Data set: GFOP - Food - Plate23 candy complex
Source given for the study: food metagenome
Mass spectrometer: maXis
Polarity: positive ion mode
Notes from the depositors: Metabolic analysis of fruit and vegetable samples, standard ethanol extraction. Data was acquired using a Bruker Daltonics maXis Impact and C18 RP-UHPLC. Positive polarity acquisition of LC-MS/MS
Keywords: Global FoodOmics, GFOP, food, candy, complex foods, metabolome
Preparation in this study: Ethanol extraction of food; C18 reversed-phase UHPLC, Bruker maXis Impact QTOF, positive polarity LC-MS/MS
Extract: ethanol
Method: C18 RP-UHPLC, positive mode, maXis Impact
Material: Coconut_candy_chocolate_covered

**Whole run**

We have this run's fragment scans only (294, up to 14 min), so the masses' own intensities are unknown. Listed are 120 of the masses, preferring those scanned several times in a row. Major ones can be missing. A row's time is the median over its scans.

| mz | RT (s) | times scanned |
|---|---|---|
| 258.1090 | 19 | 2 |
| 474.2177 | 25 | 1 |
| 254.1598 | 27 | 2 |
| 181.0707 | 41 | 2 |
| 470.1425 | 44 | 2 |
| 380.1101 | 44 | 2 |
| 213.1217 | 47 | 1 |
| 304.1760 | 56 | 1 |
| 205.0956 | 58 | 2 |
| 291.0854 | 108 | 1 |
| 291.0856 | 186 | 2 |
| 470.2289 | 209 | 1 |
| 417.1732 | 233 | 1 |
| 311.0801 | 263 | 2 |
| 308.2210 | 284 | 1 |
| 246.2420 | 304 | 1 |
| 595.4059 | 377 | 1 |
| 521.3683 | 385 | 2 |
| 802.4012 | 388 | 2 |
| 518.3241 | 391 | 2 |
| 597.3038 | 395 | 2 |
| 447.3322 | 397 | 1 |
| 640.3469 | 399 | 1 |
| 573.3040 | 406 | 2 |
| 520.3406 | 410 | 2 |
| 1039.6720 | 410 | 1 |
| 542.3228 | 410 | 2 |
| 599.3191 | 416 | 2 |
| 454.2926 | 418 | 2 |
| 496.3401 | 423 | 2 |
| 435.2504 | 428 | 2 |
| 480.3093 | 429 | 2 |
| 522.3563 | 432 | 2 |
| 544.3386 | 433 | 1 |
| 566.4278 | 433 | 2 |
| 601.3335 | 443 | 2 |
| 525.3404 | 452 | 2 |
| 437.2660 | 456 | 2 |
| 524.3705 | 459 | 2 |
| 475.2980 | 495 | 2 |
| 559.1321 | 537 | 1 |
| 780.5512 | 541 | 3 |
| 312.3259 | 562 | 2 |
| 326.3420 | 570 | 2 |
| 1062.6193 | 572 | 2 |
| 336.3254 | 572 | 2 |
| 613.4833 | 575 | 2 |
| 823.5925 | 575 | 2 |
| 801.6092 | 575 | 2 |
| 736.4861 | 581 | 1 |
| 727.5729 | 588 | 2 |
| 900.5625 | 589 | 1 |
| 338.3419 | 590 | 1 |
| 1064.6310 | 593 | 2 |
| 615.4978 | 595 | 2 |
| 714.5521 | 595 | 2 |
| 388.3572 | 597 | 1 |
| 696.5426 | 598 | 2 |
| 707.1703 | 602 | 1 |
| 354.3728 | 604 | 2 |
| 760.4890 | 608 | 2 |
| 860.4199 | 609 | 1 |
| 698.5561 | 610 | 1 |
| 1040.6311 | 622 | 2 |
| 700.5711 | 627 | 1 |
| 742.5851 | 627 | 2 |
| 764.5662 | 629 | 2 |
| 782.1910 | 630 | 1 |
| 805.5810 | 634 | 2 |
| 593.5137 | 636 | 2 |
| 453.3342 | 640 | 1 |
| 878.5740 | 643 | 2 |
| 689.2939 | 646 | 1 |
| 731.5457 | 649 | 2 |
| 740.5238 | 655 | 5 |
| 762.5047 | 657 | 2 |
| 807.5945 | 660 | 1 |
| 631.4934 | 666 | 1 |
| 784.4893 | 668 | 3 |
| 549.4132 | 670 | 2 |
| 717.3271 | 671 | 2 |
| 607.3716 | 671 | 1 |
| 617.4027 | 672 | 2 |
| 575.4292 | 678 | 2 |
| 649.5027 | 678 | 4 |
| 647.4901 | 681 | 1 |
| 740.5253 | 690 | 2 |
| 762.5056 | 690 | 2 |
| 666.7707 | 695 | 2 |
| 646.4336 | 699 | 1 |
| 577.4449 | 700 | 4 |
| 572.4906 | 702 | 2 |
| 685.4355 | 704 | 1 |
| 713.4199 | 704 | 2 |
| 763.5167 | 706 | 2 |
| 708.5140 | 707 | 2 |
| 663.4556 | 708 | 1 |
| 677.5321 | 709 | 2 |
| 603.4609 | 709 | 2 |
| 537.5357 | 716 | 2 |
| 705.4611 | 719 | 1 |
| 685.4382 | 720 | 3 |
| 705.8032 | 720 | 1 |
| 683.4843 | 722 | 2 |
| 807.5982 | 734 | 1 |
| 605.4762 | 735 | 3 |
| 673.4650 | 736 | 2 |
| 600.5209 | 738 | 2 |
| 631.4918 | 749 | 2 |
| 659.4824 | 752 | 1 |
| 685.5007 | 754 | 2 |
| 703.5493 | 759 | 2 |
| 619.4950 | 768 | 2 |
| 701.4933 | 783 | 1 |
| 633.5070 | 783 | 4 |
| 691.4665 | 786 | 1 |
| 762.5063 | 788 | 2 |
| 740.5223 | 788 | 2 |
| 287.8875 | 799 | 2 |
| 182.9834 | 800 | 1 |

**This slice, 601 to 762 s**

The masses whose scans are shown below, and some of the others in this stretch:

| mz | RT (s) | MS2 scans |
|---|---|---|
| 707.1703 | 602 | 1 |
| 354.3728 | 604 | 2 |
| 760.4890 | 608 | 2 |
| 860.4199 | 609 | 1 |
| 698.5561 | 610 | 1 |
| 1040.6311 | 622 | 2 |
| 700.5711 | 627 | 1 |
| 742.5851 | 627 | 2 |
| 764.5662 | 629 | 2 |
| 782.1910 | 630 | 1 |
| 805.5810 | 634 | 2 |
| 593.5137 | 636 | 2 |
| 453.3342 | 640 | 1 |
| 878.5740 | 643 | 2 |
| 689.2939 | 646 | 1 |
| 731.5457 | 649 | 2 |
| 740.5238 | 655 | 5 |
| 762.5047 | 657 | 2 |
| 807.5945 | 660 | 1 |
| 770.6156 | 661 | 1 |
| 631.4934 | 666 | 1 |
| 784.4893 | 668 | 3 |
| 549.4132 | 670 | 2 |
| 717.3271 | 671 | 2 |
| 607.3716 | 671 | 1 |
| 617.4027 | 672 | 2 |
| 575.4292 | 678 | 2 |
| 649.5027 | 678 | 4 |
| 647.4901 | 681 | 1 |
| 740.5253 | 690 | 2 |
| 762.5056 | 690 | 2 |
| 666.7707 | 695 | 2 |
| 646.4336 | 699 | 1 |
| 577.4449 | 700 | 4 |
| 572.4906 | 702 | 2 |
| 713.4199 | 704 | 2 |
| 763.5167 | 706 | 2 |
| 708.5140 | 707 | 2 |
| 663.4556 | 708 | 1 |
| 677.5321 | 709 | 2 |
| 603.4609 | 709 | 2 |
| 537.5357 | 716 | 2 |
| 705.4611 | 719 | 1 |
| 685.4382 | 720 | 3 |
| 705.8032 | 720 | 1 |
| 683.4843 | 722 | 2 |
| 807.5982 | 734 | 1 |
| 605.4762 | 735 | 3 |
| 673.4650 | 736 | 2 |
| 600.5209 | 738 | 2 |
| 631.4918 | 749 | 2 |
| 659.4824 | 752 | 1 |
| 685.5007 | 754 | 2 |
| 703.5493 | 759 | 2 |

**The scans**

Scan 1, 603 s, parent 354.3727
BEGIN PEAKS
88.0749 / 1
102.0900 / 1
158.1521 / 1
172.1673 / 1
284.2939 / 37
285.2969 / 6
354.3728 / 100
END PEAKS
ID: C23H48NO+; most likely C23H47NO as [M+H]+. No structure assigned. (p = 1.00).
Peak formulas, by exact mass: 354.3728: C23H48NO+ precursor; 284.2939: C18H38NO+ (C5H10 lost)

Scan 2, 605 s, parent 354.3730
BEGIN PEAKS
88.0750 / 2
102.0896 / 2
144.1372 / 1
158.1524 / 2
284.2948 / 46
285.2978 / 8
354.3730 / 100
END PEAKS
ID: The ion is C23H48NO+.

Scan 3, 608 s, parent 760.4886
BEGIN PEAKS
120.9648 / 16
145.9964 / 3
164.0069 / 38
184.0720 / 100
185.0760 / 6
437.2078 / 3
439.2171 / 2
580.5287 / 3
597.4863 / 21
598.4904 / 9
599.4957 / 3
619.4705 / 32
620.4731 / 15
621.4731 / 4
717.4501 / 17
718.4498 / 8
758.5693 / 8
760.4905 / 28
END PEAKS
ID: The ion is C41H72NNaO8P+. (p = 0.98). Likely class: Glycerophospholipids.
Peak formulas, by exact mass: 760.4905: C41H72NNaO8P+ precursor; 597.4863: C39H65O4+; 164.0069: C2H8NNaO4P+

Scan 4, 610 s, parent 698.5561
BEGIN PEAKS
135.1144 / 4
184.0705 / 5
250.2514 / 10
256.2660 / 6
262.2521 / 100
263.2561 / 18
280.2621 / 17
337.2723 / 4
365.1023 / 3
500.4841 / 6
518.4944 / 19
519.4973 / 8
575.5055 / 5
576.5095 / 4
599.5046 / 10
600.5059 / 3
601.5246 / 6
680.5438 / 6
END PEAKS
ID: C40H76NO8+; most likely C40H75NO8 as [M+H]+. No structure assigned. (p = 0.97).
Peak formulas, by exact mass: 680.5438: C40H74NO7+ (H2O lost); 280.2621: C18H34NO+; 262.2521: C18H32N+; 250.2514: C17H32N+; 135.1144: C10H15+

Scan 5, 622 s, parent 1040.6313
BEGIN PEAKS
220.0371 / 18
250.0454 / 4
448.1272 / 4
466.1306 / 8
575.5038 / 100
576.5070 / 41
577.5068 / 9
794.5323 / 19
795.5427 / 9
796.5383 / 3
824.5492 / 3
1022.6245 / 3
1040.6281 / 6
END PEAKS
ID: C51H95NO18P+; most likely C51H94NO18P as [M+H]+. No structure assigned. (p = 0.80)

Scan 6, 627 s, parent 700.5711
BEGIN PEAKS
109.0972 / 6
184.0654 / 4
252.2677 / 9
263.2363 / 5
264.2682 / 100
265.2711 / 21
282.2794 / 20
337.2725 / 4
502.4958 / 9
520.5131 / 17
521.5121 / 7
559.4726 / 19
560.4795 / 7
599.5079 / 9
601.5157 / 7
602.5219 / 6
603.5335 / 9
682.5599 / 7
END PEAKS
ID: hexosylceramide; HexCer 18:1;O2/16:0; C40H77NO8; [M+H]+.
Peak formulas, by exact mass: 682.5599: C40H76NO7+ (H2O lost); 603.5335: C39H71O4+; 601.5157: C39H69O4+; 560.4795: C32H66NO6+; 502.4958: C34H64NO+; 337.2725: C21H37O3+; 264.2682: C18H34N+; 263.2363: C18H31O+; 252.2677: C17H34N+

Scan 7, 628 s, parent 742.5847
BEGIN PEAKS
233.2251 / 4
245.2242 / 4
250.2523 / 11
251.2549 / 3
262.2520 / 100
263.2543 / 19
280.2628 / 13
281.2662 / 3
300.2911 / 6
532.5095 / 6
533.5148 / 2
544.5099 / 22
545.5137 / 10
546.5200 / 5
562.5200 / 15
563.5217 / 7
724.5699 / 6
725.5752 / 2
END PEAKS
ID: C42H80NO9+; most likely C42H79NO9 as [M+H]+. No structure assigned. (p = 1.00).
Peak formulas, by exact mass: 724.5699: C42H78NO8+ (H2O lost); 546.5200: C36H68NO2+; 280.2628: C18H34NO+; 262.2520: C18H32N+; 250.2523: C17H32N+; 233.2251: C17H29+

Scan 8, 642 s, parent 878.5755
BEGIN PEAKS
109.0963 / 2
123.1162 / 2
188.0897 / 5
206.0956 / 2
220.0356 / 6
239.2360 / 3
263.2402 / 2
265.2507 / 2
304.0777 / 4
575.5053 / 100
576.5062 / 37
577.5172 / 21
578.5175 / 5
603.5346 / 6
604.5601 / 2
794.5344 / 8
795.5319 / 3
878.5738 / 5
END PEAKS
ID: Tentatively CCCCCC=CCC=CCCCCCCCC(=O)OC(COC(=O)CCCCCCCCCCCCCCC)COP(=O)(O)OCCNCC1(O)OCC(O)C(O)C1O or a related isomer (C45H84NO13P, [M+H]+). (p = 0.58).
Peak formulas, by exact mass: 878.5738: C45H85NO13P+ precursor; 578.5175: C33H73NO4P+; 577.5172: C37H69O4+; 188.0897: C8H14NO4+

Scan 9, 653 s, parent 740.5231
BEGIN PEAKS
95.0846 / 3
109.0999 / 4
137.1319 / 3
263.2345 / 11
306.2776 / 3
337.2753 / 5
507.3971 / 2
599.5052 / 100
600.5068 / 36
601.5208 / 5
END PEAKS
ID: The ion is C41H75NO8P+.

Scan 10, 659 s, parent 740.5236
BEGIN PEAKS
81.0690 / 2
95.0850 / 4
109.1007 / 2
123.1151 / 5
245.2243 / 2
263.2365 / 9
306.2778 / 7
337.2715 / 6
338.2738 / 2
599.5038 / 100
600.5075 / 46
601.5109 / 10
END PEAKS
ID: Lipid: PE 36:4 (C41H74NO8P, [M+H]+).
Peak formulas, by exact mass: 337.2715: C21H37O3+; 306.2778: C20H36NO+; 263.2365: C18H31O+; 123.1151: C9H15+

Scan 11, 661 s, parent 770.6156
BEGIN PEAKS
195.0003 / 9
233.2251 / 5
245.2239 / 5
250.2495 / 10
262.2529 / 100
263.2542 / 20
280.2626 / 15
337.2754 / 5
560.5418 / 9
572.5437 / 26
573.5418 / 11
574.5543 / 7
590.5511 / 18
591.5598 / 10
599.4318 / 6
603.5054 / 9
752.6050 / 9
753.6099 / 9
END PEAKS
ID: The ion is C44H84NO9+.

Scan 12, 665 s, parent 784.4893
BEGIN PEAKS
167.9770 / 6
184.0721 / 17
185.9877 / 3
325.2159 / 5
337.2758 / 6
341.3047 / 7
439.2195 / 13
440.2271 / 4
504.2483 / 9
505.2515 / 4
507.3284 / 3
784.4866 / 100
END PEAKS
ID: Formula only (level 4): ion C45H71NO8P+; adduct uncertain.
Peak formulas, by exact mass: 784.4866: C45H71NO8P+ precursor; 504.2483: C27H39NO6P+; 439.2195: C23H36O6P+; 325.2159: C22H29O2+; 184.0721: C5H15NO4P+

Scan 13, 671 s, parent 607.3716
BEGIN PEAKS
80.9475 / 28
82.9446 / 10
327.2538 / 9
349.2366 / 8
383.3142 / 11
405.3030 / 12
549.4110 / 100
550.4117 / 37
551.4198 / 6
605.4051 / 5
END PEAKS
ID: Best ion formula, uncertain: C36H57KO3P+. This ion alone may not settle the call. Some main peaks are unassigned, so the spectrum may be mixed.

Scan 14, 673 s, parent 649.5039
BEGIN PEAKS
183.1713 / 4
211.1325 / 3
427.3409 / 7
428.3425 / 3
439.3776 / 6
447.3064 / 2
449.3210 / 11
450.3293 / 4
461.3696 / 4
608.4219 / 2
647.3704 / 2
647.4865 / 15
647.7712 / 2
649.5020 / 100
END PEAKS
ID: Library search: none. Tentative formulas, best first: C39H69O7+, score 0.43.

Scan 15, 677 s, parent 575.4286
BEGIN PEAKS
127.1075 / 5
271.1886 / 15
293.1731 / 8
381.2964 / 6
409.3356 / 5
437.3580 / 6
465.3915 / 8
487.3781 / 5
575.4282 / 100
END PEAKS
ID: Best ion formula, uncertain: C33H60NaO6+.
Peak formulas, by exact mass: 575.4282: C33H60NaO6+ precursor; 487.3781: C31H51O4+; 465.3915: C29H53O4+; 293.1731: C17H25O4+; 271.1886: C15H27O4+

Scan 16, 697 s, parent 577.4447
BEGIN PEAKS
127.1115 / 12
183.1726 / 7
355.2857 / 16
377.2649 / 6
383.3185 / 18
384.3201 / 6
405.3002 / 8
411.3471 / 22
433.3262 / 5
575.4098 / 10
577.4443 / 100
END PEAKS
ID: The ion is C33H62NaO6+. This ion alone may not settle the call.

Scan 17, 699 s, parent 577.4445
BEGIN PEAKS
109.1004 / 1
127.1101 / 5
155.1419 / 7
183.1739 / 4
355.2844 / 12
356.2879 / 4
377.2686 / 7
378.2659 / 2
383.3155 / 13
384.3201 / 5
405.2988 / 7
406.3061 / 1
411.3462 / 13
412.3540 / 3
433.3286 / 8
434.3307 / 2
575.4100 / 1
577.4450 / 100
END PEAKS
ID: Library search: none. Formula: undetermined. By mass alone: 109.1004 C8H13+.

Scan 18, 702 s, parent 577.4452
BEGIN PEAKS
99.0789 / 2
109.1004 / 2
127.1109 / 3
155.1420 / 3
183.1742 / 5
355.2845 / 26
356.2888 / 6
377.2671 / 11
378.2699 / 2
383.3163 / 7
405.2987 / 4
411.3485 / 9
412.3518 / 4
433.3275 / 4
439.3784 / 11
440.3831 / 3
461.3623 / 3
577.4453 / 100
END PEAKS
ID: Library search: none. Formula: undetermined. By mass alone: 109.1004 C8H13+.

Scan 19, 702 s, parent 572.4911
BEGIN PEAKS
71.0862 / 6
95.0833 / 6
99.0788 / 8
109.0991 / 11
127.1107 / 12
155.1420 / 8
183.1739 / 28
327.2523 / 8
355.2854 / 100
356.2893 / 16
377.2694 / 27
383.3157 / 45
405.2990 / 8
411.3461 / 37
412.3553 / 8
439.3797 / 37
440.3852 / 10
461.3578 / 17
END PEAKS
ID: The ion is C33H66NO6+.

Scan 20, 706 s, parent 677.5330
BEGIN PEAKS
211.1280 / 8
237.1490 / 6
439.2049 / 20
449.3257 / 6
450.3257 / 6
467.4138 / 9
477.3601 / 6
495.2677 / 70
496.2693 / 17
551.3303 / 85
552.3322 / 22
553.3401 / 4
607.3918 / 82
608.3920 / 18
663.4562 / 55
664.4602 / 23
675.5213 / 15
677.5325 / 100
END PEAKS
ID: Best ion formula, uncertain: C39H74NaO7+. Some main peaks are unassigned, so the spectrum may be mixed.

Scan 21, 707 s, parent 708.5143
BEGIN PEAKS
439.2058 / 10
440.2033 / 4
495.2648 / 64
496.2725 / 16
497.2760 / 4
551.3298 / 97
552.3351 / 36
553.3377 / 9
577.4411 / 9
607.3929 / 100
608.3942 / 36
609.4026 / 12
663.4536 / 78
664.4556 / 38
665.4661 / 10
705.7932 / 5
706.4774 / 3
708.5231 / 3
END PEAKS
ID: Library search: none. Tentative formulas, best first: C37H75NO9P+, score 0.21. Neutral losses: C2H7N to 663.4536.

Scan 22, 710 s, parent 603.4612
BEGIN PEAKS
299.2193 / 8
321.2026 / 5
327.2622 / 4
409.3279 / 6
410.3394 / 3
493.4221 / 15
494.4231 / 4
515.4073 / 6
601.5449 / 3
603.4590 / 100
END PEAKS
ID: C35H64NaO6+; most likely C35H64O6 as [M+Na]+. No structure assigned. (p = 0.85). Likely class: Glycerolipids. A better scan would help confirm this.
Peak formulas, by exact mass: 603.4590: C35H64NaO6+ precursor; 515.4073: C33H55O4+; 299.2193: C17H31O4+

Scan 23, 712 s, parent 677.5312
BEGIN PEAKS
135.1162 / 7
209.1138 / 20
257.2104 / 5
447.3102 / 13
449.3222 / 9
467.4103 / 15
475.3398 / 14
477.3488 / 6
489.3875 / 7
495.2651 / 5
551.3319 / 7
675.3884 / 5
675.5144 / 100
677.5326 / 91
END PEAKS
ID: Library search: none. Tentative formulas, best first: C41H73O7+, score 0.21. By mass alone: 135.1162 C10H15+.

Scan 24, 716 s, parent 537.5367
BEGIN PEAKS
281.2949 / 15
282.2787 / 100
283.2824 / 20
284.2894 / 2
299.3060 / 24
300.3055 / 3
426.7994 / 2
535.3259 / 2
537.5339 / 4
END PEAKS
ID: Tentatively N-[2-(hexadecanoylamino)ethyl]hexadecanamide, CCCCCCCCCCCCCCCC(=O)NCCNC(=O)CCCCCCCCCCCCCCC or a related isomer (C34H68N2O2, [M+H]+). (p = 0.68).
Peak formulas, by exact mass: 537.5339: C34H69N2O2+ precursor; 282.2787: C18H36NO+; 281.2949: C18H37N2+

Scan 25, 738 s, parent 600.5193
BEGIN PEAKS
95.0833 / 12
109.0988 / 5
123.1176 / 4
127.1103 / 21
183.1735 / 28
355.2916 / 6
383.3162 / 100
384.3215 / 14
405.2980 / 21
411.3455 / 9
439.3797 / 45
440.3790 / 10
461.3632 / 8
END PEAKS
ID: Level 3: TG 32:0 | C35H66O6 | [M+NH4]+.
Peak formulas, by exact mass: 411.3455: C25H47O4+; 183.1735: C12H23O+; 127.1103: C8H15O+; 109.0988: C8H13+; 95.0833: C7H11+

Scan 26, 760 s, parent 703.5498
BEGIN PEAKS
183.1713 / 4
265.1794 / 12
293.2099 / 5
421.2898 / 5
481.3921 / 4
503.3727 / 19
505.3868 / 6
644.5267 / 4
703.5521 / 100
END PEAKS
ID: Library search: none. Tentative formulas, best first: C43H75O7+, score 0.70. If right, neutral C43H74O7, [M+H]+. If C43H75O7+: assigned product ions: 505.3868 C31H53O5+, 503.3727 C31H51O5+, 421.2898 C25H41O5+, 293.2099 C18H29O3+, 265.1794 C16H25O3+, 183.1713 C12H23O+.

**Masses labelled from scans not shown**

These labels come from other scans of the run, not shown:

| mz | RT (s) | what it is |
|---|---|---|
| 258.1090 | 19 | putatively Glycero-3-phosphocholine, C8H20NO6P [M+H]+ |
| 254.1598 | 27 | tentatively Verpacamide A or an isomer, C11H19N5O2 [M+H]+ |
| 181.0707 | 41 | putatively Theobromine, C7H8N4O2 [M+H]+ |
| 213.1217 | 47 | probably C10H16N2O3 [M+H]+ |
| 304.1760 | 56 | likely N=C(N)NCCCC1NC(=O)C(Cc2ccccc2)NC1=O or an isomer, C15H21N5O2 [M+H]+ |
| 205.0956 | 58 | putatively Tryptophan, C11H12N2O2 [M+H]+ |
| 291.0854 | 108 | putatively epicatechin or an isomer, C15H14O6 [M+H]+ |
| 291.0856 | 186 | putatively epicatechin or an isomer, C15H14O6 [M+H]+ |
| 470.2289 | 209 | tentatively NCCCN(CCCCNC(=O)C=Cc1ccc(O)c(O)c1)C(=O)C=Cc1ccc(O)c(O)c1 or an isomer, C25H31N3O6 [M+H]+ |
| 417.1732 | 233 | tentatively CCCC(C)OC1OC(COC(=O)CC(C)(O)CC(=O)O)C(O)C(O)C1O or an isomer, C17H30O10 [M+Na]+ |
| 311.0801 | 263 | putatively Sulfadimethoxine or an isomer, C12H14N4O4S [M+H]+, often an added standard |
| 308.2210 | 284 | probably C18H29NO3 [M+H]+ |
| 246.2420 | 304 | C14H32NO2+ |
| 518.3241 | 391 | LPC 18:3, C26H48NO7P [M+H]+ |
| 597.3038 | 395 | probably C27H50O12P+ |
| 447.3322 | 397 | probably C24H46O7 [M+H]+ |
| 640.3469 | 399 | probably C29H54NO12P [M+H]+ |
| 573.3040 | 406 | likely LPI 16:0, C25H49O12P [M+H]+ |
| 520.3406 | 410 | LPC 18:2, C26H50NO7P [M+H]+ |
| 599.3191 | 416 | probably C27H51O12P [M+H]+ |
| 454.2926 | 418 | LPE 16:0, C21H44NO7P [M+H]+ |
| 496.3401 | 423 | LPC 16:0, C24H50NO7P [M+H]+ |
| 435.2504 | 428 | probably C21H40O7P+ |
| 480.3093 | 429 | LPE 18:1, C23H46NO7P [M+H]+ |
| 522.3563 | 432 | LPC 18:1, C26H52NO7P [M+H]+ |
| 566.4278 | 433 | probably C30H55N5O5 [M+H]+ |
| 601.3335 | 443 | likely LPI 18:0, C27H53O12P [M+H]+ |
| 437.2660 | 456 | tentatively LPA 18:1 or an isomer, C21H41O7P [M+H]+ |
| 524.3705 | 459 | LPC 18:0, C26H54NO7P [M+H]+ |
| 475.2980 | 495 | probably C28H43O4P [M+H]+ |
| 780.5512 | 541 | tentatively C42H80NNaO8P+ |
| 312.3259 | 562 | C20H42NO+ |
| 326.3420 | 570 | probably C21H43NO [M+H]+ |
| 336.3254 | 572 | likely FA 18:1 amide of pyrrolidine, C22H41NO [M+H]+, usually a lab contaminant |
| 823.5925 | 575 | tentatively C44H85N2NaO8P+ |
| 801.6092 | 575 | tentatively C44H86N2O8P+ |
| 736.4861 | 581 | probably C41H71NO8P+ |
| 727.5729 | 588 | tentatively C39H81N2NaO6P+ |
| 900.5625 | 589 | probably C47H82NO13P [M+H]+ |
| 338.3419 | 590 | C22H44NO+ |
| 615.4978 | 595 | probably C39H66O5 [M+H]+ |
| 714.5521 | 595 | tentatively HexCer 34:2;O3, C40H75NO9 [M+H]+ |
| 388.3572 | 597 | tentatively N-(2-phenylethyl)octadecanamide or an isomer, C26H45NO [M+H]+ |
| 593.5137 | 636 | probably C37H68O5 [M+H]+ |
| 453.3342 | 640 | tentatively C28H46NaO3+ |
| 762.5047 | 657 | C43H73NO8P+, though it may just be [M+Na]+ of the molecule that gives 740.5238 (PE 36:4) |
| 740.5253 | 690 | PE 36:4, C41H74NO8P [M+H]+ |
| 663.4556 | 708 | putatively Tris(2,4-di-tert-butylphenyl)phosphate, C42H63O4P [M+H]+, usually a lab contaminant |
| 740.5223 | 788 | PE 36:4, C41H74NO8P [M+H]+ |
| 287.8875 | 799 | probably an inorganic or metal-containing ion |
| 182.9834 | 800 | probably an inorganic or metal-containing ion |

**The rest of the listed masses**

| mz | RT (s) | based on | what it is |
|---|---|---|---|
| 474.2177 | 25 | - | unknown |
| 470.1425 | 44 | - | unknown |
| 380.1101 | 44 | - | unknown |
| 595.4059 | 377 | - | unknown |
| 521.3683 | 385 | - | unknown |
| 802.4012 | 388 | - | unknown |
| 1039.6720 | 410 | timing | probably [2M+H]+ of the molecule that gives 520.3406 (LPC 18:2) |
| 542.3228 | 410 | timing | probably [M+Na]+ of the molecule that gives 520.3406 (LPC 18:2) |
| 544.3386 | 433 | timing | probably [M+Na]+ of the molecule that gives 522.3563 (LPC 18:1) |
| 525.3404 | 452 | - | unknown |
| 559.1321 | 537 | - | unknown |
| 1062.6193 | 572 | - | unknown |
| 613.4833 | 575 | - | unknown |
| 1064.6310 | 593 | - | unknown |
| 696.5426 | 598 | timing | probably [M+H-H2O]+ of the molecule that gives 714.5521 (tentatively HexCer 34:2;O3) |
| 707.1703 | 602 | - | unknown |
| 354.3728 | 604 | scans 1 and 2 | probably C23H47NO [M+H]+ |
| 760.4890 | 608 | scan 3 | C41H72NNaO8P+ |
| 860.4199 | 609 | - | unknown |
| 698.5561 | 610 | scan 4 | probably C40H75NO8 [M+H]+ |
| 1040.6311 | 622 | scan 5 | probably C51H94NO18P [M+H]+ |
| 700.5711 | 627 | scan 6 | HexCer 18:1;O2/16:0, C40H77NO8 [M+H]+ |
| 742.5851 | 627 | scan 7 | probably C42H79NO9 [M+H]+ |
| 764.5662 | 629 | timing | probably [M+Na]+ of the molecule that gives 742.5851 (C42H79NO9) |
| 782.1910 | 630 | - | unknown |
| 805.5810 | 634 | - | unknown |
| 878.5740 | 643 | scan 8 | tentatively CCCCCC=CCC=CCCCCCCCC(=O)OC(COC(=O)CCCCCCCCCCCCCCC)COP(=O)(O)OCCNCC1(O)OCC(O)C(O)C1O or an isomer, C45H84NO13P [M+H]+ |
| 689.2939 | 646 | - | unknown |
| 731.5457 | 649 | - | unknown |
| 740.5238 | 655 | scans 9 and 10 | PE 36:4, C41H74NO8P [M+H]+ |
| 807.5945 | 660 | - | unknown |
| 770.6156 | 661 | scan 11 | probably C44H84NO9+ |
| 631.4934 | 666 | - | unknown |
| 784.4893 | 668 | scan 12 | C45H71NO8P+ |
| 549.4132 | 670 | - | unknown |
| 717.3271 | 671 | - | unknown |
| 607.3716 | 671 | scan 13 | tentatively C36H57KO3P+ (the spectrum may be mixed) |
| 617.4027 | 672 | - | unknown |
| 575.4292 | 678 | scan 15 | tentatively C33H60NaO6+ |
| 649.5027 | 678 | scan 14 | unknown |
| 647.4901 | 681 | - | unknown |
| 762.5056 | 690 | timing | probably [M+Na]+ of the molecule that gives 740.5253 (PE 36:4) |
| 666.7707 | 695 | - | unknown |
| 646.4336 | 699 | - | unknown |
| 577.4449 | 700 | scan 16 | probably C33H62NaO6+ |
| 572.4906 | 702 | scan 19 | probably C33H66NO6+ |
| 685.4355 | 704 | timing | probably [M+Na]+ of the molecule that gives 663.4556 (putatively Tris(2,4-di-tert-butylphenyl)phosphate), usually a lab contaminant |
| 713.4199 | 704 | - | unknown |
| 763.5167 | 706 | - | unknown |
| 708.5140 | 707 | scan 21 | unknown |
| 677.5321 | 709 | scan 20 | tentatively C39H74NaO7+ (the spectrum may be mixed) |
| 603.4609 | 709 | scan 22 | probably C35H64O6 [M+Na]+ |
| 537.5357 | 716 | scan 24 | tentatively N-[2-(hexadecanoylamino)ethyl]hexadecanamide or an isomer, C34H68N2O2 [M+H]+, usually a lab contaminant |
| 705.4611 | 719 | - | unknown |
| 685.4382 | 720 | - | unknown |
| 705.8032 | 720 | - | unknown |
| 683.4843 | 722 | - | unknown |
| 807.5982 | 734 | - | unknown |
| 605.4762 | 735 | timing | probably [M+Na]+ of the molecule that gives 600.5209 (TG 32:0) |
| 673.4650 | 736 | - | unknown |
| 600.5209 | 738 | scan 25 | TG 32:0, C35H66O6 [M+NH4]+ |
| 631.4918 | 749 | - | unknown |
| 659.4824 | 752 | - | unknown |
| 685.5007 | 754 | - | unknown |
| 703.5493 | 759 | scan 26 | unknown |
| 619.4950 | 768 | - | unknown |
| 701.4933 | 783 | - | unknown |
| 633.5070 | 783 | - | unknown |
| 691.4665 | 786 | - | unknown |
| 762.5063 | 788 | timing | probably [M+Na]+ of the molecule that gives 740.5223 (PE 36:4) |

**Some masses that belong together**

- At 410 s, 3 masses probably come from one molecule, LPC 18:2 (C26H50NO7P): 520.3406 [M+H]+, 542.3228 [M+Na]+ and 1039.6720 [2M+H]+.
- At 432 s, 2 masses probably come from one molecule, LPC 18:1 (C26H52NO7P): 522.3563 [M+H]+ and 544.3386 [M+Na]+.
- At 595 s, 2 masses probably come from one molecule, tentatively HexCer 34:2;O3 (C40H75NO9): 714.5521 [M+H]+ and 696.5426 [M+H-H2O]+.
- At 627 s, 2 masses probably come from one molecule, C42H79NO9: 742.5851 [M+H]+ and 764.5662 [M+Na]+.
- At 690 s, 2 masses probably come from one molecule, PE 36:4 (C41H74NO8P): 740.5253 [M+H]+ and 762.5056 [M+Na]+.
- At 708 s, 2 masses probably come from one molecule, putatively Tris(2,4-di-tert-butylphenyl)phosphate (C42H63O4P), usually a lab contaminant: 663.4556 [M+H]+ and 685.4355 [M+Na]+.
- At 738 s, 2 masses probably come from one molecule, TG 32:0 (C35H66O6): 600.5209 [M+NH4]+ and 605.4762 [M+Na]+.
- At 788 s, 2 masses probably come from one molecule, PE 36:4 (C41H74NO8P): 740.5223 [M+H]+ and 762.5063 [M+Na]+.